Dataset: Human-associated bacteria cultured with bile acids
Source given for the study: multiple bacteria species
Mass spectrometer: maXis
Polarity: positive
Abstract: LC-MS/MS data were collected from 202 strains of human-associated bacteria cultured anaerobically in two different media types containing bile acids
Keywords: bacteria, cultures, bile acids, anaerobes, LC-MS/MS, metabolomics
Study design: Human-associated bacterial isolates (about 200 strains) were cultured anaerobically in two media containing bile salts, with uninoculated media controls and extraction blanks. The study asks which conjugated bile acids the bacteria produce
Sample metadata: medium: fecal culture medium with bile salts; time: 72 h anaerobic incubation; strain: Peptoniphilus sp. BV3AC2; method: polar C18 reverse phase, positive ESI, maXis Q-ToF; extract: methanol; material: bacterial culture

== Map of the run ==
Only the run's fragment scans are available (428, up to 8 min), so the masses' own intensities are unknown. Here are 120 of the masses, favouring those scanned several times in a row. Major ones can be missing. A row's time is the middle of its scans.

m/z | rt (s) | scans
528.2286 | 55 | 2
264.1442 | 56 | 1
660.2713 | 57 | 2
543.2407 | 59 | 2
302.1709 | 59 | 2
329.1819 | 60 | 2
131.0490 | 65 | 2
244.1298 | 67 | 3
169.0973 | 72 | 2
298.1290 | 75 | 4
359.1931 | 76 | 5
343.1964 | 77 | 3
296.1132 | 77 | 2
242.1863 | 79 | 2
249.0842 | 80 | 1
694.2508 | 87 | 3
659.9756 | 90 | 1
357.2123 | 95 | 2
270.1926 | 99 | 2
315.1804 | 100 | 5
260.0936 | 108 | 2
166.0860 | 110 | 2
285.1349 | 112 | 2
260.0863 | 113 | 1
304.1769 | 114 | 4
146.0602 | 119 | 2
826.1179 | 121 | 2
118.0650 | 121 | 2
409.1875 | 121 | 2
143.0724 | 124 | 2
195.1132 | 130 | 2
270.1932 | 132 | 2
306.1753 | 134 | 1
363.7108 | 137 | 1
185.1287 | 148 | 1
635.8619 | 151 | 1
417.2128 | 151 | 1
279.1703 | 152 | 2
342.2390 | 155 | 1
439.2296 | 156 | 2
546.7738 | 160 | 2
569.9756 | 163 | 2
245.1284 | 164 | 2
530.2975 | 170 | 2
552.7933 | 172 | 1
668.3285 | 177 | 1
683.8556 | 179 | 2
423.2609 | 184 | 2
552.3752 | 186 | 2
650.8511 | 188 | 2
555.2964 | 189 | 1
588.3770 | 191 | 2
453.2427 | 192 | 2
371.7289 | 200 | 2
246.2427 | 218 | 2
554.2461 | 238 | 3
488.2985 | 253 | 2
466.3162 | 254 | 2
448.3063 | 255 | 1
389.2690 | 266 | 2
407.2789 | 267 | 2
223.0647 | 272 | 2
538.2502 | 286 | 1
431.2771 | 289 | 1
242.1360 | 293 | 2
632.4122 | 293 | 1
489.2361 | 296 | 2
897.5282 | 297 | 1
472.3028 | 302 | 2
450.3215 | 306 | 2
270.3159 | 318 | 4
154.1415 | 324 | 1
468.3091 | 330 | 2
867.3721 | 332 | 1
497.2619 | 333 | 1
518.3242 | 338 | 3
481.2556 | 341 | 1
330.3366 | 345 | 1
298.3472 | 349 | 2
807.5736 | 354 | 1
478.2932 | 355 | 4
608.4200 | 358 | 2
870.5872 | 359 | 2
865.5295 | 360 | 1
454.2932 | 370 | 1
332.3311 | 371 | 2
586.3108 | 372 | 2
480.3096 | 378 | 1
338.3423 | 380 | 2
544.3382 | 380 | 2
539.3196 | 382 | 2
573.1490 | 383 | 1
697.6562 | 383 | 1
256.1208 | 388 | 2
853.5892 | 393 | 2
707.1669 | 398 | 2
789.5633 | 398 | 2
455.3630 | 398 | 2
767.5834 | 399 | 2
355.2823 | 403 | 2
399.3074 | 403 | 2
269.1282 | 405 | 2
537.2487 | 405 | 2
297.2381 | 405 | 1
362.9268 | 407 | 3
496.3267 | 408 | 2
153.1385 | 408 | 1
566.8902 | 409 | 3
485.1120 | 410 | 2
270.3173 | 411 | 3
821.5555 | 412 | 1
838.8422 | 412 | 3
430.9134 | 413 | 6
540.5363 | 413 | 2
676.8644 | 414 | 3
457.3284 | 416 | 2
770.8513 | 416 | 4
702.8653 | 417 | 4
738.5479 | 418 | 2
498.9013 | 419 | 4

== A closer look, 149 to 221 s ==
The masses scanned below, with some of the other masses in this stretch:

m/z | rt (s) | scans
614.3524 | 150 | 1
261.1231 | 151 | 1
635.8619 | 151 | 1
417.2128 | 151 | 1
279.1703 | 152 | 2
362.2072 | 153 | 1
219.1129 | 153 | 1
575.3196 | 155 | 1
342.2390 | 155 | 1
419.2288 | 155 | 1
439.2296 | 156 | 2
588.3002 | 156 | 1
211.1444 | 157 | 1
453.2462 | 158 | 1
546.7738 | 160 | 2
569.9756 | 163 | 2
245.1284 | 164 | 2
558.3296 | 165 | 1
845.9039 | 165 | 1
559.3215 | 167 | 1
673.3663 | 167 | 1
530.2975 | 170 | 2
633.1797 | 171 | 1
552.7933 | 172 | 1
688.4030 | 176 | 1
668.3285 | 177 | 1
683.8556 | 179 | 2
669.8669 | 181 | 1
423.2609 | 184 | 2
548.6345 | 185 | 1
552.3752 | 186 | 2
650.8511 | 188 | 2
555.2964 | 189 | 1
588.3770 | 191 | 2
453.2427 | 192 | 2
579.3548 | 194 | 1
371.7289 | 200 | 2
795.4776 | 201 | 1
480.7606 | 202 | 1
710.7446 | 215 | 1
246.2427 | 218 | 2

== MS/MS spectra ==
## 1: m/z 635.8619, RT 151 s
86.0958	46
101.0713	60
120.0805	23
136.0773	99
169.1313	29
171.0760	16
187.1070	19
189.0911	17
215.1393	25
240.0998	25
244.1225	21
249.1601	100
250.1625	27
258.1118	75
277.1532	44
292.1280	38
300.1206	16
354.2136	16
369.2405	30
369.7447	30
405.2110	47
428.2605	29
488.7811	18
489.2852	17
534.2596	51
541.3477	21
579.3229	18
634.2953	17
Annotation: Low-mass fragments fit 171.0760 C7H11N2O3+, 120.0805 C8H10N+, 101.0713 C4H9N2O+, 86.0958 C5H12N+. Possible markers: 120.0805 (phenylalanine immonium), 86.0958 (leucine or isoleucine immonium). No confident formula. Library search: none.

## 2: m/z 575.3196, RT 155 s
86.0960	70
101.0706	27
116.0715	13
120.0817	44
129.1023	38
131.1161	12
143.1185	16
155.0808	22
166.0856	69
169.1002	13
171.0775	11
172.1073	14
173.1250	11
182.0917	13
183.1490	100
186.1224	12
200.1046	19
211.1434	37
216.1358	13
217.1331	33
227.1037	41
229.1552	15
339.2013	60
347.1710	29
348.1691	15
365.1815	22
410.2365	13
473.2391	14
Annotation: Ion formula probably C26H44N6NaO7+. Another ion of the same compound would help confirm this. Confidence 0.57.
Annotated peaks: 86.0960 C5H12N+; 101.0706 C4H9N2O+; 116.0715 C5H10NO2+; 120.0817 C8H10N+; 129.1023 C6H13N2O+; 143.1185 C7H15N2O+; 155.0808 C7H11N2O2+; 166.0856 C9H12NO2+; 171.0775 C10H12NaO+; 172.1073 C7H14N3O2+; 182.0917 C8H12N3O2+; 183.1490 C10H19N2O+; 200.1046 C11H15NNaO+; 211.1434 C11H19N2O2+; 216.1358 C12H19NNaO+; 217.1331 C13H17N2O+; 410.2365 C17H33N5NaO5+

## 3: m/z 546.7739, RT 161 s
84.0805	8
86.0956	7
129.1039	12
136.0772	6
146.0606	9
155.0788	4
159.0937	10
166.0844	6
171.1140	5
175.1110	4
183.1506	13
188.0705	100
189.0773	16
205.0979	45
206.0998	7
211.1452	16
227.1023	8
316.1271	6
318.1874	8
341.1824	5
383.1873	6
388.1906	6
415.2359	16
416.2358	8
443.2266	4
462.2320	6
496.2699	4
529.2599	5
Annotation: Low-mass fragments fit 86.0956 C5H12N+, 84.0805 C5H10N+. No confident formula. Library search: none.

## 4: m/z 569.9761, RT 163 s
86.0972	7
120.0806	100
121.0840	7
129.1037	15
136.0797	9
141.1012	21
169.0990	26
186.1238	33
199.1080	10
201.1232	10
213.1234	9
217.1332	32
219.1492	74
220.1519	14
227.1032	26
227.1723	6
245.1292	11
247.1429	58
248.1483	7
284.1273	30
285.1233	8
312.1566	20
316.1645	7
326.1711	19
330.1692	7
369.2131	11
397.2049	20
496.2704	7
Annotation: Low-mass fragments fit 120.0806 C8H10N+, 86.0972 C5H12N+. Possible markers: 120.0806 (phenylalanine immonium). No confident formula. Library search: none.

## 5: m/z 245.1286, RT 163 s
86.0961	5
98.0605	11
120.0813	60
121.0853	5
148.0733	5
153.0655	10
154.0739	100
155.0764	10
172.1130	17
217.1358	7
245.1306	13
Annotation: Likely cyclo(L-Phe-D-Pro), O=C1NC(Cc2ccccc2)C(=O)N2CCCC12 or a close isomer (C14H16N2O2, [M+H]+). Confidence 0.82.
Annotated peaks: 86.0961 C5H12N+; 98.0605 C5H8NO+; 120.0813 C8H10N+; 153.0655 C7H9N2O2+; 154.0739 C7H10N2O2+•; 172.1130 C12H14N+; 245.1306 precursor

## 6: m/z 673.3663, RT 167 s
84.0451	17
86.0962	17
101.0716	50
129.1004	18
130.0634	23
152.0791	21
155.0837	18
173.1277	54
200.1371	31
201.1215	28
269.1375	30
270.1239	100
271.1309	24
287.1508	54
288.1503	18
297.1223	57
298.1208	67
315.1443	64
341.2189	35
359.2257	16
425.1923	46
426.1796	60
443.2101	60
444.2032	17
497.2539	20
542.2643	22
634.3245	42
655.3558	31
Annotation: Ion C32H49N8O8+, likely [M+H]+ of C32H48N8O8; structure open. This scan alone may not settle the call. Confidence 0.83.
Candidates for C32H48N8O8 [M+H]+, with the chance of each: CC(C)CC(NC(=O)C(NC(=O)C(CCC(N)=O)NC(=O)C(Cc1c[nH]c2ccccc12)NC(=O)C(N)CCC(N)=O)C(C)C)C(=O)O (in silico) (10%); not listed (90%)
Annotated peaks: 84.0451 C4H6NO+; 86.0962 C5H12N+; 101.0716 C4H9N2O+; 173.1277 C8H17N2O2+; 269.1375 C14H21O5+; 270.1239 C15H16N3O2+; 271.1309 C13H15N6O+; 287.1508 C15H19N4O2+; 359.2257 C11H31N6O7+; 443.2101 C17H29N7O7+•; 444.2032 C24H30NO7+; 655.3558 C32H47N8O7+

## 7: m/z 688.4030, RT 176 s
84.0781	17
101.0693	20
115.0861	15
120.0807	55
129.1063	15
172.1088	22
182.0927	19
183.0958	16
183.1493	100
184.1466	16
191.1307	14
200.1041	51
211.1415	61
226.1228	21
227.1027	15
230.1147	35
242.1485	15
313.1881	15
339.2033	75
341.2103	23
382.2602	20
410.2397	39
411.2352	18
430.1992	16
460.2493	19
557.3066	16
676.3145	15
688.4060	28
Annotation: Low-mass fragments fit 120.0807 C8H10N+, 115.0861 C5H11N2O+. Possible markers: 120.0807 (phenylalanine immonium). No confident formula. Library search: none.

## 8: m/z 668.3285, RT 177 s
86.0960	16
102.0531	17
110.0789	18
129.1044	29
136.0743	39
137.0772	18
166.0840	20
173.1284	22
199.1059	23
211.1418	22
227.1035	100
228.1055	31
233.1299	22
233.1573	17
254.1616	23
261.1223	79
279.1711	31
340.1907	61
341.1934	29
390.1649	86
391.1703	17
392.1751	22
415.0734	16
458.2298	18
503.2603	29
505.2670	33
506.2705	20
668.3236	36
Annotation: Ion formula probably C34H46N5O9+. Confidence 0.58.
Candidates for C34H45N5O9 [M+H]+, with the chance of each: CC(C)CC(NC(=O)C(CCC(=O)O)NC(=O)C1CCCN1C(=O)C(N)Cc1ccc(O)cc1)C(=O)NC(Cc1ccccc1)C(=O)O (32%); not listed (68%)
Annotated peaks: 86.0960 C5H12N+; 136.0743 C6H8N4+•; 173.1284 C8H17N2O2+; 199.1059 C7H13N5O2+•; 211.1418 C9H17N5O+•; 227.1035 C10H15N2O4+; 254.1616 C11H20N5O2+; 279.1711 C15H23N2O3+; 340.1907 C21H26NO3+; 390.1649 C19H24N3O6+; 392.1751 C23H24N2O4+•; 415.0734 C17H13N5O8+•; 458.2298 C24H32N3O6+; 668.3236 precursor

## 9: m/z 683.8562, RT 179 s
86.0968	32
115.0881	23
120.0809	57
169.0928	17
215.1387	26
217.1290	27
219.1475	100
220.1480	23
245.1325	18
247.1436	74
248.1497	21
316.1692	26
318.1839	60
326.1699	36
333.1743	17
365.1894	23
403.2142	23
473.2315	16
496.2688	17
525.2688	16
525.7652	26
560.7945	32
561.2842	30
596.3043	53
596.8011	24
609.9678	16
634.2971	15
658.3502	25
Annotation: Low-mass fragments fit 120.0809 C8H10N+, 86.0968 C5H12N+. Possible markers: 120.0809 (phenylalanine immonium), 86.0968 (leucine or isoleucine immonium). No confident formula. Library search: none.

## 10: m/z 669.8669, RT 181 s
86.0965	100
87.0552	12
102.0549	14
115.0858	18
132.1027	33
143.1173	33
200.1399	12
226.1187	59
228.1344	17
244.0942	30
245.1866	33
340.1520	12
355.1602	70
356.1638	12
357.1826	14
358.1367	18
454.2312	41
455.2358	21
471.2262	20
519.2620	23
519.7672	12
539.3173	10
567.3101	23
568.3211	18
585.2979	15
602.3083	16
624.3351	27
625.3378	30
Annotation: Low-mass fragments fit 132.1027 C6H14NO2+, 115.0858 C5H11N2O+, 102.0549 C4H8NO2+, 87.0552 C3H7N2O+, 86.0965 C5H12N+. Possible markers: 86.0965 (leucine or isoleucine immonium). No confident formula. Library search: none.

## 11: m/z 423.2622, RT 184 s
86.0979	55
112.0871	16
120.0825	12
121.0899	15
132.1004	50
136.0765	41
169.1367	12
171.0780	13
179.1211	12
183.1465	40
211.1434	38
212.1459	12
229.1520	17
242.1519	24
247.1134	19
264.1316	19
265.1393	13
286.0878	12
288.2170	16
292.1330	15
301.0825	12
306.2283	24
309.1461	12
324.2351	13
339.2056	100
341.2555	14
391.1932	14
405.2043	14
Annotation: Low-mass fragments fit 136.0765 C8H10NO+. Possible markers: 136.0765 (tyrosine immonium). No confident formula. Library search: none.

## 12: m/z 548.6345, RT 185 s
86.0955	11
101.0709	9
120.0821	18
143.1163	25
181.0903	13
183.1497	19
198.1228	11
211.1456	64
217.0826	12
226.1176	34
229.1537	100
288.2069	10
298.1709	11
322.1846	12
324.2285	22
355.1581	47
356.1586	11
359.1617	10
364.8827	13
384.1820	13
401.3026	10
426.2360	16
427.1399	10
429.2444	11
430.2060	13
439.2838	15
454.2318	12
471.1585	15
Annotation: Low-mass fragments fit 101.0709 C4H9N2O+, 86.0955 C5H12N+. No confident formula. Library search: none.

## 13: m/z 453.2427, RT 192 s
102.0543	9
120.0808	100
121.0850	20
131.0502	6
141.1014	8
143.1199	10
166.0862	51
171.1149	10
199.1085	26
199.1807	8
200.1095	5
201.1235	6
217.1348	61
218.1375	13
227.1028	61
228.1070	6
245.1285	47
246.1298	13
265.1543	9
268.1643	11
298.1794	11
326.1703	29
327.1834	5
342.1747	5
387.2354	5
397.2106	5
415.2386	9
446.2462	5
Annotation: Low-mass fragments fit 120.0808 C8H10N+, 102.0543 C4H8NO2+. Possible markers: 120.0808 (phenylalanine immonium). Formula candidates: C23H37N2O5S+ 0.11. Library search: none.

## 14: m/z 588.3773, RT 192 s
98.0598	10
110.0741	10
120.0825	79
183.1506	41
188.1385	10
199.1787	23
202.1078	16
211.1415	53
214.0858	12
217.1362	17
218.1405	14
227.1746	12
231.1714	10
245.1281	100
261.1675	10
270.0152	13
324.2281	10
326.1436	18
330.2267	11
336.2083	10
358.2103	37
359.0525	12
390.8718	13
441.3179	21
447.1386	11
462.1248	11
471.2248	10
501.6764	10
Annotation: Ion formula probably C31H50N5O6+.

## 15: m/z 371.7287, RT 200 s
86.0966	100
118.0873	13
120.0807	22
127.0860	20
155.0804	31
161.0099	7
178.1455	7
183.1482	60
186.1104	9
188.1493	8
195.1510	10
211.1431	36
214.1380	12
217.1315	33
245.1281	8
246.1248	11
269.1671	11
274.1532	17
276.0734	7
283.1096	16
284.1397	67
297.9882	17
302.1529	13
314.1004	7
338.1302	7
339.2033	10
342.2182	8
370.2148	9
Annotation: Low-mass fragments fit 120.0807 C8H10N+, 86.0966 C5H12N+. Possible markers: 120.0807 (phenylalanine immonium), 86.0966 (leucine or isoleucine immonium). No confident formula. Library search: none.

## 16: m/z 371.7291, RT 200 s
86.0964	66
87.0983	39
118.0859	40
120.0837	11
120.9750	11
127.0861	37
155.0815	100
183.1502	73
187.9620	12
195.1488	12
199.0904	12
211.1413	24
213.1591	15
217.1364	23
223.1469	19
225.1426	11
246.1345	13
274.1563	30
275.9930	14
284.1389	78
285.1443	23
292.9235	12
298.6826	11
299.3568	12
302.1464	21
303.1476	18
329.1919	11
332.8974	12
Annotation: Low-mass fragments fit 118.0859 C5H12NO2+, 86.0964 C5H12N+. Possible markers: 86.0964 (leucine or isoleucine immonium). No confident formula. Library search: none.

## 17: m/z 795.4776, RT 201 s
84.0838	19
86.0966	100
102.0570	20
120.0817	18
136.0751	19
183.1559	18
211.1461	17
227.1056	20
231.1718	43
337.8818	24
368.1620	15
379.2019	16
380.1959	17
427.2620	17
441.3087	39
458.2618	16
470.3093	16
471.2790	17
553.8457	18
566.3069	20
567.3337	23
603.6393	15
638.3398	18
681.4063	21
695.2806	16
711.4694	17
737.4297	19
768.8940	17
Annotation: Low-mass fragments fit 120.0817 C8H10N+, 86.0966 C5H12N+. Possible markers: 120.0817 (phenylalanine immonium), 86.0966 (leucine or isoleucine immonium). No confident formula. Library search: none.

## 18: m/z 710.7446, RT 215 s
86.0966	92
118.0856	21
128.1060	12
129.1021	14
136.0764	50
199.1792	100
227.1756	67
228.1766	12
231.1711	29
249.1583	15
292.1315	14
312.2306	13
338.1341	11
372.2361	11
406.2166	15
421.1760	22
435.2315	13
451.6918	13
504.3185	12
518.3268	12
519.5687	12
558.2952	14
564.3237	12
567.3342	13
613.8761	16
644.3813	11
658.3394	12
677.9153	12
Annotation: Low-mass fragments fit 136.0764 C8H10NO+, 118.0856 C5H12NO2+, 86.0966 C5H12N+. Possible markers: 136.0764 (tyrosine immonium), 86.0966 (leucine or isoleucine immonium). No confident formula. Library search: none.

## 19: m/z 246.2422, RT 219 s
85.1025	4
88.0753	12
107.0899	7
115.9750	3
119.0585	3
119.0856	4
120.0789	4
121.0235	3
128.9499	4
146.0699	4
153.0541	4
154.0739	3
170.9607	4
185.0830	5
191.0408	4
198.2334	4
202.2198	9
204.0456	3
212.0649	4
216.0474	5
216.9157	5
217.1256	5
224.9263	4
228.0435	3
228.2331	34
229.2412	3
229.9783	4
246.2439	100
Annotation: Ion formula probably C14H32NO2+.

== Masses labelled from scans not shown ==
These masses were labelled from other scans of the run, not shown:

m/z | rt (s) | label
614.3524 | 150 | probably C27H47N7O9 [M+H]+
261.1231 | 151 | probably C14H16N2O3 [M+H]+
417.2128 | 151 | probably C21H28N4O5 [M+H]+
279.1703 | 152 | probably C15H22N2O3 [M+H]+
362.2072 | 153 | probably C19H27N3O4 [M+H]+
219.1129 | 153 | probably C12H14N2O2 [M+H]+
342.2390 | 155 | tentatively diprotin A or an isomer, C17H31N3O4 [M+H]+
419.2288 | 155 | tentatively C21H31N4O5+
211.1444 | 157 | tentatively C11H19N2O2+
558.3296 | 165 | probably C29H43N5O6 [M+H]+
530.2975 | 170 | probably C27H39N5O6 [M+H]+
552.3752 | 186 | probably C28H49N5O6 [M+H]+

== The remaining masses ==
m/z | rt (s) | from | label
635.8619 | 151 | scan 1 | no label
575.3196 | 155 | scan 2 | tentatively C26H44N6NaO7+
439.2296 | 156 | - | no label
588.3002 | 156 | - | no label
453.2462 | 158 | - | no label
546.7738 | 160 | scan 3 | no label
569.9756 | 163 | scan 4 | no label
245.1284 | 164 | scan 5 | likely cyclo(L-Phe-D-Pro) or an isomer, C14H16N2O2 [M+H]+
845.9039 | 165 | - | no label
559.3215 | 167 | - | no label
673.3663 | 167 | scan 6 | probably C32H48N8O8 [M+H]+
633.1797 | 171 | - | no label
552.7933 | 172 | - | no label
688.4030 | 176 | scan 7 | no label
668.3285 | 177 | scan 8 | tentatively C34H46N5O9+
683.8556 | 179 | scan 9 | no label
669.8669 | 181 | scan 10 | no label
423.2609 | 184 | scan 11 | no label
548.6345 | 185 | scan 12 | no label
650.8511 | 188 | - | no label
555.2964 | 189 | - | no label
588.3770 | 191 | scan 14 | tentatively C31H50N5O6+
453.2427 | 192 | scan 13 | no label
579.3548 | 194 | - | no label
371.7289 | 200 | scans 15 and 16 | no label
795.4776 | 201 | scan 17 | no label
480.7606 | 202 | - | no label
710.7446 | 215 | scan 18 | no label
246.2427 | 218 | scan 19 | tentatively C14H32NO2+